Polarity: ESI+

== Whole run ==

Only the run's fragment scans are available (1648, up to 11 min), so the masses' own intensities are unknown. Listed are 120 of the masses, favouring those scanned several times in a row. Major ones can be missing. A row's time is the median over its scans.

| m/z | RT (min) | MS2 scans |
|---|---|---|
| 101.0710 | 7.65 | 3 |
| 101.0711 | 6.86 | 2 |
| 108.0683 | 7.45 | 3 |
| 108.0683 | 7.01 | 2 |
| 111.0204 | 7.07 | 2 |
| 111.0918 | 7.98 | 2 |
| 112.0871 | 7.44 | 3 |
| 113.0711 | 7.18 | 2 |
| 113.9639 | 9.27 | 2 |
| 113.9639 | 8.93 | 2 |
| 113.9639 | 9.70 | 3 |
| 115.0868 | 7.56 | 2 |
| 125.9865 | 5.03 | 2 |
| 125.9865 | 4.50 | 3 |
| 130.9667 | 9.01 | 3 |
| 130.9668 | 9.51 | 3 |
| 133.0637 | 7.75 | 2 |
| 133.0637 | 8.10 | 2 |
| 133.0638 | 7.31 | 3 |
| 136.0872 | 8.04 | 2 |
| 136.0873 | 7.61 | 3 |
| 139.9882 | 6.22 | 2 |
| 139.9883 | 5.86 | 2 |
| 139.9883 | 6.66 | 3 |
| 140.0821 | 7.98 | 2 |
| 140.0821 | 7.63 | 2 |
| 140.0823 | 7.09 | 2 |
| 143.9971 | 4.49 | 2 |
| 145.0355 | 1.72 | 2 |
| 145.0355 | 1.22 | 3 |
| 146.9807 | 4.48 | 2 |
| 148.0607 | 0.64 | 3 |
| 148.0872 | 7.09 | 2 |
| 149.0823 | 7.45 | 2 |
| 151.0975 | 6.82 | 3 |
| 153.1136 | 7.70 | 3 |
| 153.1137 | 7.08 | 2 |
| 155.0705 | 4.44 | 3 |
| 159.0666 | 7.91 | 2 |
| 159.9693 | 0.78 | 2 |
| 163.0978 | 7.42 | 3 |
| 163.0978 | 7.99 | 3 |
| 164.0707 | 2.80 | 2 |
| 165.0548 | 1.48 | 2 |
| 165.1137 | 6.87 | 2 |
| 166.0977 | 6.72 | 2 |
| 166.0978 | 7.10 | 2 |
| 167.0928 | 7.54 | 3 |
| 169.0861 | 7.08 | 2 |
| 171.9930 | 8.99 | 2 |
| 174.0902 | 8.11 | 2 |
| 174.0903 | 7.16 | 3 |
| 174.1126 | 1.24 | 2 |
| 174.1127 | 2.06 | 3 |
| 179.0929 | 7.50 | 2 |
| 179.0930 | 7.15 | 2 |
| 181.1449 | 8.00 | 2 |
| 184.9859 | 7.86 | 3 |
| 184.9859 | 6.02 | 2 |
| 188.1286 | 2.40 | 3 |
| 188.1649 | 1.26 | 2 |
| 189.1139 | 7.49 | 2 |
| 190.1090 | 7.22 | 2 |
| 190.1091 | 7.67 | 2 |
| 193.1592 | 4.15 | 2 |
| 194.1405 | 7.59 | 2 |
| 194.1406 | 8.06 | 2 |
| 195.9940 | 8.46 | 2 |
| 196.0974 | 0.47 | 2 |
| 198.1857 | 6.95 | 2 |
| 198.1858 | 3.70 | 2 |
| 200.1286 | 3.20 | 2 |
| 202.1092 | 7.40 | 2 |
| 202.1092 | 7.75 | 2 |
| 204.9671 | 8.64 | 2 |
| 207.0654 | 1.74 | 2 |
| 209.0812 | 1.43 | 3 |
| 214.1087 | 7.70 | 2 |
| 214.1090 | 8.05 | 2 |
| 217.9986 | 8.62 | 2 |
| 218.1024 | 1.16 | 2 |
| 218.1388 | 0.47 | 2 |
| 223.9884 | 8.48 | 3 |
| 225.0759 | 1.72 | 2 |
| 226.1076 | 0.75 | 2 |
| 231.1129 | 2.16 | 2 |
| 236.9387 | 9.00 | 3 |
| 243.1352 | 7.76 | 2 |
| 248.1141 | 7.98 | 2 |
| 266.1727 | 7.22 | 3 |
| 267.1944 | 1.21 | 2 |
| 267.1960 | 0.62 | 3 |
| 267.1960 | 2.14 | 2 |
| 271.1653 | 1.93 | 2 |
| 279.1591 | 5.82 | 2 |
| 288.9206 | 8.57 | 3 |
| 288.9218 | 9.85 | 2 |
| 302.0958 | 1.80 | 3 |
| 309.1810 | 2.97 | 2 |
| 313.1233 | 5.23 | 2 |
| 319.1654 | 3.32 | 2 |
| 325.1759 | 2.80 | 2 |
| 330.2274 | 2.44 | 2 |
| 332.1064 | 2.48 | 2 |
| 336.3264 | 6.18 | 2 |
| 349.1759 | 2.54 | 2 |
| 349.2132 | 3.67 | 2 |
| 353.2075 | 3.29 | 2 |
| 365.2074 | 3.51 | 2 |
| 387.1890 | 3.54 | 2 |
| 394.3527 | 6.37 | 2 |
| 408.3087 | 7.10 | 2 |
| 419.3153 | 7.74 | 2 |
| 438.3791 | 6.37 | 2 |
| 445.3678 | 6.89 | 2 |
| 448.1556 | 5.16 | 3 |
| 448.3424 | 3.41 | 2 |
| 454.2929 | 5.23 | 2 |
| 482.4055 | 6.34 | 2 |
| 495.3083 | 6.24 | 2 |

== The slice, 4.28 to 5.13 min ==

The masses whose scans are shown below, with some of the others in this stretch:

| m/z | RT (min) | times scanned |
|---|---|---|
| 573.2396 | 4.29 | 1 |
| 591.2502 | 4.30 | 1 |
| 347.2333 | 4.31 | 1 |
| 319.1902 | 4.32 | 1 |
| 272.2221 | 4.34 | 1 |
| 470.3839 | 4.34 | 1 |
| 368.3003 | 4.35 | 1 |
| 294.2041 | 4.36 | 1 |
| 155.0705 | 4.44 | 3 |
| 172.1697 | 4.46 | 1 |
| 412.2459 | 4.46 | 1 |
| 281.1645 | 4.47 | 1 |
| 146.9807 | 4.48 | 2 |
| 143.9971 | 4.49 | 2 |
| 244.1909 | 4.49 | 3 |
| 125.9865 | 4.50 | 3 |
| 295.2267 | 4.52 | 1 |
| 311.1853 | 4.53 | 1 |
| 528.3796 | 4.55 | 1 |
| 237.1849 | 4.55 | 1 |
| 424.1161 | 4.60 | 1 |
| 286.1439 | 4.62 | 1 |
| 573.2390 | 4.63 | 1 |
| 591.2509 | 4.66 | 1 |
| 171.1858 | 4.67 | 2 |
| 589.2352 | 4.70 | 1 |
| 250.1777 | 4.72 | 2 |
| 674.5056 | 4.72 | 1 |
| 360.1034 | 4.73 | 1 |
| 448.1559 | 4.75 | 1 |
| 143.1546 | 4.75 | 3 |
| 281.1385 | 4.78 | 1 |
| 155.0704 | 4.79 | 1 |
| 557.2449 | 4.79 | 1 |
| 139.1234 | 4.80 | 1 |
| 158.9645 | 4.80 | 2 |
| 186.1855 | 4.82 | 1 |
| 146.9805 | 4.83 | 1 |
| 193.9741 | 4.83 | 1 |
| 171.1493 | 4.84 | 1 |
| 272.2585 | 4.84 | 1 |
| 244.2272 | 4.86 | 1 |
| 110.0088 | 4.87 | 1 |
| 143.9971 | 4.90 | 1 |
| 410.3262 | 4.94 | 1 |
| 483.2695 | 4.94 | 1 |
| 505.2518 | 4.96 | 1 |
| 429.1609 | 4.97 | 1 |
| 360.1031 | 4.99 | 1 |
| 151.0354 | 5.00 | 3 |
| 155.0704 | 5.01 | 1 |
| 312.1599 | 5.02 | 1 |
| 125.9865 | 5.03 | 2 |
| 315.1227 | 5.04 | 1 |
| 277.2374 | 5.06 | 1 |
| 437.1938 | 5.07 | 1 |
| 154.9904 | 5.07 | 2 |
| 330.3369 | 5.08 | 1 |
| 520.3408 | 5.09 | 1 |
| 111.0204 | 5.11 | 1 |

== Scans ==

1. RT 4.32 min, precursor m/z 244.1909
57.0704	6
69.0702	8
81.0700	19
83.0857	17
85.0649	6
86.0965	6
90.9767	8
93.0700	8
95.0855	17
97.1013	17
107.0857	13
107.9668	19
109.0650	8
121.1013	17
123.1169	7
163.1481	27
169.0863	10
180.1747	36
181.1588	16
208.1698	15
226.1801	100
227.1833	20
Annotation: Ion C13H26NO3+, likely [M+H]+ of C13H25NO3; structure open. Class: Fatty Acyls.
Peak formulas, by exact mass: 226.1801 C13H24NO2+ (loss of H2O); 208.1698 C13H22NO+ (loss of 2 H2O); 181.1588 C12H21O+ (loss of CH5NO2); 180.1747 C12H22N+ (loss of CH2O2 + H2O); 163.1481 C12H19+; 123.1169 C9H15+; 121.1013 C9H13+; 109.0650 C7H9O+; 107.0857 C8H11+; 97.1013 C7H13+; 95.0855 C7H11+; 93.0700 C7H9+; 86.0965 C5H12N+; 85.0649 C5H9O+; 83.0857 C6H11+; 81.0700 C6H9+; 69.0702 C5H9+; 57.0704 C4H9+
Structure candidates for C13H25NO3 [M+H]+, most likely first: 0.21 13-amino-13-oxotridecanoic acid, NC(=O)CCCCCCCCCCCC(=O)O (in silico); 0.79 not listed

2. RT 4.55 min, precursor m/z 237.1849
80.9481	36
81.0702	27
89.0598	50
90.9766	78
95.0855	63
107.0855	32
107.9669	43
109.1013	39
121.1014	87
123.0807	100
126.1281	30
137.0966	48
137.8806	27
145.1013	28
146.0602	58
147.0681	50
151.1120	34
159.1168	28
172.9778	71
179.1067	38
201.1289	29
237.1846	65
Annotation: The ion is C15H25O2+.
Peak formulas, by exact mass: 237.1846 precursor; 179.1067 C11H15O2+ (loss of C4H10); 159.1168 C12H15+; 151.1120 C10H15O+ (loss of C5H10O); 137.0966 C9H13O+; 123.0807 C8H11O+; 121.1014 C9H13+; 109.1013 C8H13+; 107.0855 C8H11+; 95.0855 C7H11+; 81.0702 C6H9+

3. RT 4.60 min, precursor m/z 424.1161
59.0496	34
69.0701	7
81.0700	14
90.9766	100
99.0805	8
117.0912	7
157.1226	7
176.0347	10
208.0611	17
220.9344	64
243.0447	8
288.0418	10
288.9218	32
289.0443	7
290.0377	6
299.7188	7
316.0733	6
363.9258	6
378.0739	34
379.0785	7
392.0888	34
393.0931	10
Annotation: Losses from the precursor: C2H6O to 378.0739. Fragments with one fitting formula: 157.1226 C9H17O2+, 117.0912 C6H13O2+, 99.0805 C6H11O+, 81.0700 C6H9+, 69.0701 C5H9+, 59.0496 C3H7O+. No confident formula. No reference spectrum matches.

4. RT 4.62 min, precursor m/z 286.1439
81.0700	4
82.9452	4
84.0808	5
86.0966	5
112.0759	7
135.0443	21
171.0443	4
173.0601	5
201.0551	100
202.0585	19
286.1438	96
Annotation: Tentative: Piperine (C17H19NO3, [M+H]+), O=C(C=CC=Cc1ccc2c(c1)OCO2)N1CCCCC1, or a close isomer. (Alkaloids and derivatives).
Peak formulas, by exact mass: 286.1438 precursor; 201.0551 C12H9O3+ (loss of C5H11N); 173.0601 C11H9O2+; 171.0443 C11H7O2+; 135.0443 C8H7O2+; 112.0759 C6H10NO+; 86.0966 C5H12N+; 84.0808 C5H10N+

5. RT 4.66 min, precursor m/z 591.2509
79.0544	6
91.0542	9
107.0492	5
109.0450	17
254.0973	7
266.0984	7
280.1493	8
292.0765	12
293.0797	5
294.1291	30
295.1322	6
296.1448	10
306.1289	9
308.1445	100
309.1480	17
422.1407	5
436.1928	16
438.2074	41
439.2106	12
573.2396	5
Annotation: Ion C33H36FN2O7+, likely [M+H]+ of C33H35FN2O7; structure open.
Peak formulas, by exact mass: 573.2396 C33H34FN2O6+ (loss of H2O); 436.1928 C26H27FNO4+; 422.1407 C24H21FNO5+; 296.1448 C19H19FNO+; 280.1493 C19H19FN+; 266.0984 C17H13FNO+; 109.0450 C7H6F+; 107.0492 C7H7O+; 91.0542 C7H7+; 79.0544 C6H7+

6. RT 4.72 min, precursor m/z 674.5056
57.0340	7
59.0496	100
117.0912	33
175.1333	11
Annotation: [M+NH4]+ of C33H68O12: PPG (11), CC(O)COC(C)COC(C)COC(C)COC(C)COC(C)COC(C)COC(C)COC(C)COC(C)COC(C)CO. Class: Organooxygen compounds.
Peak formulas, by exact mass: 175.1333 C9H19O3+; 117.0912 C6H13O2+; 59.0496 C3H7O+; 57.0340 C3H5O+
Structure candidates for C33H68O12 [M+NH4]+, most likely first: 0.94 PPG (11), CC(O)COC(C)COC(C)COC(C)COC(C)COC(C)COC(C)COC(C)COC(C)COC(C)COC(C)CO; 0.06 not listed

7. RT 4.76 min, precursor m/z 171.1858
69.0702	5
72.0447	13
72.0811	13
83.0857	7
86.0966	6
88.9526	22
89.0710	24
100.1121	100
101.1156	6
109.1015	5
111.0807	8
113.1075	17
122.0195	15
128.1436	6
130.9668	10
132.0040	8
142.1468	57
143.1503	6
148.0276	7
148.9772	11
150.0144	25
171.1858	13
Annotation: Ion C10H23N2+, likely [M+H]+ of C10H22N2; structure open.
Peak formulas, by exact mass: 171.1858 precursor; 128.1436 C8H18N+ (loss of C2H5N); 113.1075 C6H13N2+ (loss of C4H10); 100.1121 C6H14N+ (loss of C4H9N); 86.0966 C5H12N+ (loss of C5H11N); 83.0857 C6H11+ (loss of C4H12N2); 72.0811 C4H10N+ (loss of C6H13N); 69.0702 C5H9+

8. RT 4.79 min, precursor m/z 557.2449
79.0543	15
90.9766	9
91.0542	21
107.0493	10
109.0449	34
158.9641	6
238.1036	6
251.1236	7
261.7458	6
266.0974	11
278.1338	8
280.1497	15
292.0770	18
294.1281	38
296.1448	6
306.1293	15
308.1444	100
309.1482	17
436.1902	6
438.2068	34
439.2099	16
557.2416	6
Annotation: Ion C33H34FN2O5+, likely [M+H]+ of C33H33FN2O5; structure open.
Peak formulas, by exact mass: 557.2416 precursor; 436.1902 C29H26NO3+; 306.1293 C20H17FNO+; 296.1448 C19H19FNO+; 294.1281 C22H16N+; 280.1497 C19H19FN+; 278.1338 C19H17FN+; 251.1236 C18H16F+; 238.1036 C16H13FN+; 109.0449 C7H6F+; 107.0493 C7H7O+; 91.0542 C7H7+; 79.0543 C6H7+
Structure candidates for C33H33FN2O5 [M+H]+, most likely first: 0.16 CC(C)C1(C(=O)Nc2ccccc2)C(=O)N(CCC2CC(O)CC(=O)O2)C(c2ccc(F)cc2)=C1c1ccccc1; 0.05 CC(C)c1c(OC(=O)Nc2ccccc2)c(-c2ccccc2)c(-c2ccc(F)cc2)n1CCC1CC(O)CC(=O)O1; 0.03 CC(C)c1c(C(=O)Nc2ccccc2)c(-c2ccccc2O)c(-c2ccc(F)cc2)n1CCC1CC(O)CC(=O)O1 (in silico); 0.76 not listed

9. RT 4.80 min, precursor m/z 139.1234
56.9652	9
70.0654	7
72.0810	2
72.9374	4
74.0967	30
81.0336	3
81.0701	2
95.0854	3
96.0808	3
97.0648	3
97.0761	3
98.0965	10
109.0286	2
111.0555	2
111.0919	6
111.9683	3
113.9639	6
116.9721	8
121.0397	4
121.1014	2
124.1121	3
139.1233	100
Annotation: Tentative composition C8H15N2+. A better scan would help confirm this.
Peak formulas, by exact mass: 139.1233 precursor; 111.0919 C6H11N2+ (loss of C2H4); 98.0965 C6H12N+ (loss of C2H3N); 97.0761 C5H9N2+ (loss of C3H6); 96.0808 C6H10N+ (loss of C2H5N); 95.0854 C7H11+ (loss of CH4N2); 81.0701 C6H9+ (loss of C2H6N2); 74.0967 C4H12N+ (loss of C4H3N); 72.0810 C4H10N+ (loss of C4H5N); 70.0654 C4H8N+ (loss of C4H7N)

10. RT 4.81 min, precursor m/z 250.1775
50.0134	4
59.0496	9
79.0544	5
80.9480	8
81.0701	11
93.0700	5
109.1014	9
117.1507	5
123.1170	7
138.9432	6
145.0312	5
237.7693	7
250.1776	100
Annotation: Tentative composition C13H25NNaO2+. This ion alone may not settle the call.
Peak formulas, by exact mass: 250.1776 precursor; 123.1170 C9H15+; 109.1014 C8H13+; 93.0700 C7H9+; 81.0701 C6H9+; 79.0544 C6H7+; 59.0496 C3H7O+

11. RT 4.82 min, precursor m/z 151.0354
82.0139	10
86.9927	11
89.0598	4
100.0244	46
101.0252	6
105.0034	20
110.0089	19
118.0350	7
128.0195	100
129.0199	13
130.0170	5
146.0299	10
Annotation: Probably not a sample metabolite as such: magnesium adduct ion, MgC5H7N2O2+.

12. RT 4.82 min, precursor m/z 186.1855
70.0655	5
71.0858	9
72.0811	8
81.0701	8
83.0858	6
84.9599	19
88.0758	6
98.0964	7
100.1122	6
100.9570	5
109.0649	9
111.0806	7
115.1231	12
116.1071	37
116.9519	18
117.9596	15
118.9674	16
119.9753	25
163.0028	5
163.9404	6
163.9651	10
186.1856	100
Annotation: Ion C11H24NO+, likely [M+H]+ of C11H23NO; structure open.

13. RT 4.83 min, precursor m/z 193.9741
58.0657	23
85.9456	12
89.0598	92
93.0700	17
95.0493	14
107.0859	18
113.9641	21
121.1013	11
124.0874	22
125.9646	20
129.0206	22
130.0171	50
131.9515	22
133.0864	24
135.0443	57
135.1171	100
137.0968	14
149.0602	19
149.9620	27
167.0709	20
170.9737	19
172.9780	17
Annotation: No confident formula. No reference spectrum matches.

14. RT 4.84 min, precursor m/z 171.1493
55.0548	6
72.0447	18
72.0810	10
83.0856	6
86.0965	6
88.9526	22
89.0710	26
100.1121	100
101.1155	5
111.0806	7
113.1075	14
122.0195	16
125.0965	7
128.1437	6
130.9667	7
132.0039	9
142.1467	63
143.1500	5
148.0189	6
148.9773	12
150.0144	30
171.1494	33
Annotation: Ion C9H19N2O+, likely [M+H]+ of C9H18N2O; structure open.
Peak formulas, by exact mass: 171.1494 precursor; 128.1437 C8H18N+ (loss of HNCO); 125.0965 C8H13O+ (loss of CH6N2); 113.1075 C6H13N2+ (loss of C3H6O); 111.0806 C7H11O+ (loss of C2H8N2); 100.1121 C6H14N+ (loss of C3H5NO); 89.0710 C3H9N2O+ (loss of C6H10); 86.0965 C5H12N+ (loss of C4H7NO); 83.0856 C6H11+ (loss of C3H8N2O); 72.0810 C4H10N+ (loss of C5H9NO); 72.0447 C3H6NO+ (loss of C6H13N); 55.0548 C4H7+

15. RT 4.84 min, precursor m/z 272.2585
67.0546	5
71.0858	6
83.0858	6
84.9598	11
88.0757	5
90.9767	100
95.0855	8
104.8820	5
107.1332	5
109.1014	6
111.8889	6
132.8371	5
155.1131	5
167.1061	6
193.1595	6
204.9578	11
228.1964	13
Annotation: The ion is C16H34NO2+. Much of the strong signal is not assigned to this ion.

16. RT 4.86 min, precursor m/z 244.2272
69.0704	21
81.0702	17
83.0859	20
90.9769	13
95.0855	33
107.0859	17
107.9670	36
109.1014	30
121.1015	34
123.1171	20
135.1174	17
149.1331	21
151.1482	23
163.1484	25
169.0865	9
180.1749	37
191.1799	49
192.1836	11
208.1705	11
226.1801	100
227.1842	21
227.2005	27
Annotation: The ion is C14H30NO2+.
Peak formulas, by exact mass: 227.2005 C14H27O2+ (loss of NH3); 191.1799 C14H23+ (loss of 2 H2O + NH3); 180.1749 C12H22N+; 163.1484 C12H19+; 151.1482 C11H19+; 149.1331 C11H17+; 123.1171 C9H15+; 121.1015 C9H13+; 109.1014 C8H13+; 107.0859 C8H11+; 95.0855 C7H11+; 83.0859 C6H11+; 81.0702 C6H9+; 69.0704 C5H9+

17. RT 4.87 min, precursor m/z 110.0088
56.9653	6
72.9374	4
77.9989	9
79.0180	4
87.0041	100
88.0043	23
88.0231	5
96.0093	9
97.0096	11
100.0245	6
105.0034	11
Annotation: Probably not a sample metabolite as such: magnesium adduct ion, MgC3H4NO2+.

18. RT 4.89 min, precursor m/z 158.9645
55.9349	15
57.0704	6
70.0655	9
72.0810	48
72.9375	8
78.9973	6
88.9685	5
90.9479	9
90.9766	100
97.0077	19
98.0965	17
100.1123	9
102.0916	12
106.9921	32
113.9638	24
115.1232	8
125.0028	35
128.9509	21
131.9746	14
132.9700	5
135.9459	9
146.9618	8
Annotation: No confident formula. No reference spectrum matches.

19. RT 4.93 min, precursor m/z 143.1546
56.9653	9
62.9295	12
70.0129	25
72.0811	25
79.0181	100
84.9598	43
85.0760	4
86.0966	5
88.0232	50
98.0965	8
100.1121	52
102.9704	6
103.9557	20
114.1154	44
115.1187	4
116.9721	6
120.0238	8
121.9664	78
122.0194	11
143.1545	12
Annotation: Ion C8H19N2+, likely [M+H]+ of C8H18N2; structure open. Much of the strong signal is not assigned to this ion.

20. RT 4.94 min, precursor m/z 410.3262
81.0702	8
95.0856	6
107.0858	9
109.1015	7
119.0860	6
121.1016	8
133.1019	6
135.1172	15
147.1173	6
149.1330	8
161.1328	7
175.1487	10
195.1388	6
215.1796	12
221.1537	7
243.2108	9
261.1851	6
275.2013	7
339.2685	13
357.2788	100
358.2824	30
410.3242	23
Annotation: C24H40O4, seen as [M+NH4]+. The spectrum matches Deoxycholic acid, CC(CCC(=O)O)C1CCC2C3CCC4CC(O)CCC4(C)C3CC(O)C12C (MSI level 2). Ambiguous: ChenoDeoxyCholic acid (CC(CCC(=O)O)C1CCC2C3C(O)CC4CC(O)CCC4(C)C3CCC12C) fits too. Belongs to Lipids and lipid-like molecules / Steroids and steroid derivatives.
Peak formulas, by exact mass: 410.3242 precursor; 357.2788 C24H37O2+ (loss of 2 H2O + NH3); 339.2685 C24H35O+; 221.1537 C14H21O2+; 215.1796 C16H23+; 195.1388 C12H19O2+; 175.1487 C13H19+; 161.1328 C12H17+; 149.1330 C11H17+; 147.1173 C11H15+; 135.1172 C10H15+; 133.1019 C10H13+; 121.1016 C9H13+; 119.0860 C9H11+; 109.1015 C8H13+; 107.0858 C8H11+; 95.0856 C7H11+; 81.0702 C6H9+

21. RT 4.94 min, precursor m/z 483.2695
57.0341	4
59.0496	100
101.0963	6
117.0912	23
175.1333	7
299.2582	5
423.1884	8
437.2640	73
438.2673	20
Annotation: Losses from the precursor: CH2O2 to 437.2640. Ranked ion formulas (unconfirmed): C24H39N2O8+ 0.73. If C24H39N2O8+: assigned product ions: 437.2640 C23H37N2O6+, 299.2582 C18H35O3+, 175.1333 C9H19O3+, 117.0912 C6H13O2+, 101.0963 C6H13O+, 59.0496 C3H7O+, 57.0341 C3H5O+. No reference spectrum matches.

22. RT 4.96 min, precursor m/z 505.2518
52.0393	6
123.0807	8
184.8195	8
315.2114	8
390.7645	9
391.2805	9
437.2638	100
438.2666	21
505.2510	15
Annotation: Fragments with one fitting formula: 123.0807 C8H11O+. Ranked ion formulas (unconfirmed): C30H37N2O3S+ 0.11. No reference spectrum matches.

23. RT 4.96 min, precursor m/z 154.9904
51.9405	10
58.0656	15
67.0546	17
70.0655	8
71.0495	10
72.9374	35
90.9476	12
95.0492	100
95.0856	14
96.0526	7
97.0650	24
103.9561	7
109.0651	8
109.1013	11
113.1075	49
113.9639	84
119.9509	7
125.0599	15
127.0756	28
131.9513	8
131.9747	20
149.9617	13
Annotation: Probably not a sample metabolite as such: iron adduct ion, FeC4H7N2O+. A better scan would help confirm this.

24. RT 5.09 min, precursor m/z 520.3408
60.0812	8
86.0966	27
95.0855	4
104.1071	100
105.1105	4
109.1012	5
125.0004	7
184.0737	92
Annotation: Level 3: LPC 18:2 | C26H50NO7P | [M+H]+.
Peak formulas, by exact mass: 184.0737 C5H15NO4P+; 125.0004 C2H6O4P+; 109.1012 C8H13+; 104.1071 C5H14NO+; 95.0855 C7H11+; 86.0966 C5H12N+; 60.0812 C3H10N+

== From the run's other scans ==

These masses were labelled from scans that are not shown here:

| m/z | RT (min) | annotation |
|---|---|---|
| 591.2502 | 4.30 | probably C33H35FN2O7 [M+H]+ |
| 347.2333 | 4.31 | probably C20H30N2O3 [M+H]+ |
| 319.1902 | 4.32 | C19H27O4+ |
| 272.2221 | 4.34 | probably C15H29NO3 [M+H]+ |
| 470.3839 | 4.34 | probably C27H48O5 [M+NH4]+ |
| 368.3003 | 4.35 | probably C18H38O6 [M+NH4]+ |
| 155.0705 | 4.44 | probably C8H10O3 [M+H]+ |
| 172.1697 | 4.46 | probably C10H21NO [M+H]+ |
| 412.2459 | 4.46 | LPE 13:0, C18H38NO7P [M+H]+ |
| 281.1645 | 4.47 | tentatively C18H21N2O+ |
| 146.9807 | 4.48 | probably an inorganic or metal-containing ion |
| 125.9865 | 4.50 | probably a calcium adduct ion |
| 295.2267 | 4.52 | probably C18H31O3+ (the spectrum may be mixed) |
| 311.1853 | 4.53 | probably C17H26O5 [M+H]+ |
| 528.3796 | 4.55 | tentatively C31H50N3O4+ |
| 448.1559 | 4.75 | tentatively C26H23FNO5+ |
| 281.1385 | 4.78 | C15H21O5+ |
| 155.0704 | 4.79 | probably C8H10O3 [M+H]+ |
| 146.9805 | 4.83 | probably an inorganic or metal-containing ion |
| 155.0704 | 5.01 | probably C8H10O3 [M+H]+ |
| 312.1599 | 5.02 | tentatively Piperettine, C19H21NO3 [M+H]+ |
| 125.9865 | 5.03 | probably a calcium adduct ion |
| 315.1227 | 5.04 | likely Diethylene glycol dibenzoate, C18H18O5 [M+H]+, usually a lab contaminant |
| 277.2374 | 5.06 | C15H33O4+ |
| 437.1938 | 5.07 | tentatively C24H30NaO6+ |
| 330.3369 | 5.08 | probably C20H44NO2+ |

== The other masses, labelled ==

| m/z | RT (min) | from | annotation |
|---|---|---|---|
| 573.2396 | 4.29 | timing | probably [M+H-H2O]+ of the molecule that gives 591.2502 (C33H35FN2O7) |
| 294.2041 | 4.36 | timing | probably [M+Na]+ of the molecule that gives 272.2221 (C15H29NO3) |
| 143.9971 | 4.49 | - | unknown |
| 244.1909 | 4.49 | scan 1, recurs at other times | probably C13H25NO3 [M+H]+ (perhaps background, or a peak's tail) |
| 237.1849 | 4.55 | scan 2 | C15H25O2+ |
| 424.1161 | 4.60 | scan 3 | unknown |
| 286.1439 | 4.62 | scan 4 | tentatively Piperine or an isomer, C17H19NO3 [M+H]+ |
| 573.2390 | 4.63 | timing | probably [M+H-H2O]+ of the molecule that gives 591.2509 (C33H35FN2O7) |
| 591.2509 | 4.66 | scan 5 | probably C33H35FN2O7 [M+H]+ |
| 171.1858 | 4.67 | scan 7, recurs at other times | probably C10H22N2 [M+H]+ (perhaps background, or a peak's tail) |
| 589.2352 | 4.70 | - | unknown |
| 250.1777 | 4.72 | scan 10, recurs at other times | tentatively C13H25NNaO2+ (perhaps background, or a peak's tail) |
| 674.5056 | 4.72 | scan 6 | PPG (11), C33H68O12 [M+NH4]+, usually a lab contaminant |
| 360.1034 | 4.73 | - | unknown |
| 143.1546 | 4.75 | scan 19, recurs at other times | probably C8H18N2 [M+H]+ (the spectrum may be mixed) (perhaps background, or a peak's tail) |
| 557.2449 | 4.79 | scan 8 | probably C33H33FN2O5 [M+H]+ |
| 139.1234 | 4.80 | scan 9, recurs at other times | tentatively C8H15N2+ (perhaps background, or a peak's tail) |
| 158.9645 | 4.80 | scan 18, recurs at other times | unknown (perhaps background, or a peak's tail) |
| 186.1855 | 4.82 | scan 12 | probably C11H23NO [M+H]+ |
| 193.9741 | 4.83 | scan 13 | unknown |
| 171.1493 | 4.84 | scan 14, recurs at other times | probably C9H18N2O [M+H]+ (perhaps background, or a peak's tail) |
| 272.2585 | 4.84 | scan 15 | probably C16H34NO2+ (the spectrum may be mixed) |
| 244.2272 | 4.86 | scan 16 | C14H30NO2+ |
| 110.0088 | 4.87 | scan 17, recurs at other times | probably a magnesium adduct ion (perhaps background, or a peak's tail) |
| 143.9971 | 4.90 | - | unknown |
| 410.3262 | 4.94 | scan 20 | putatively Deoxycholic acid or an isomer, C24H40O4 [M+NH4]+ |
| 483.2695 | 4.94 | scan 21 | unknown |
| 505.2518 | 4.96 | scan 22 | unknown |
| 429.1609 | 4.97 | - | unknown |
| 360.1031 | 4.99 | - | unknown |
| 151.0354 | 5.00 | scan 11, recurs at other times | probably a magnesium adduct ion (perhaps background, or a peak's tail) |
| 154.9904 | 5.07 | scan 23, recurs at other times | probably an iron adduct ion (perhaps background, or a peak's tail) |
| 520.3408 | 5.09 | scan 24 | LPC 18:2, C26H50NO7P [M+H]+ |
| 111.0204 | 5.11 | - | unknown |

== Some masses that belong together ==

- At 4.30 min, 2 masses probably come from one molecule, C33H35FN2O7: 591.2502 [M+H]+ and 573.2396 [M+H-H2O]+.
- At 4.34 min, 2 masses probably come from one molecule, C15H29NO3: 272.2221 [M+H]+ and 294.2041 [M+Na]+.
- At 4.66 min, 2 masses probably come from one molecule, C33H35FN2O7: 591.2509 [M+H]+ and 573.2390 [M+H-H2O]+.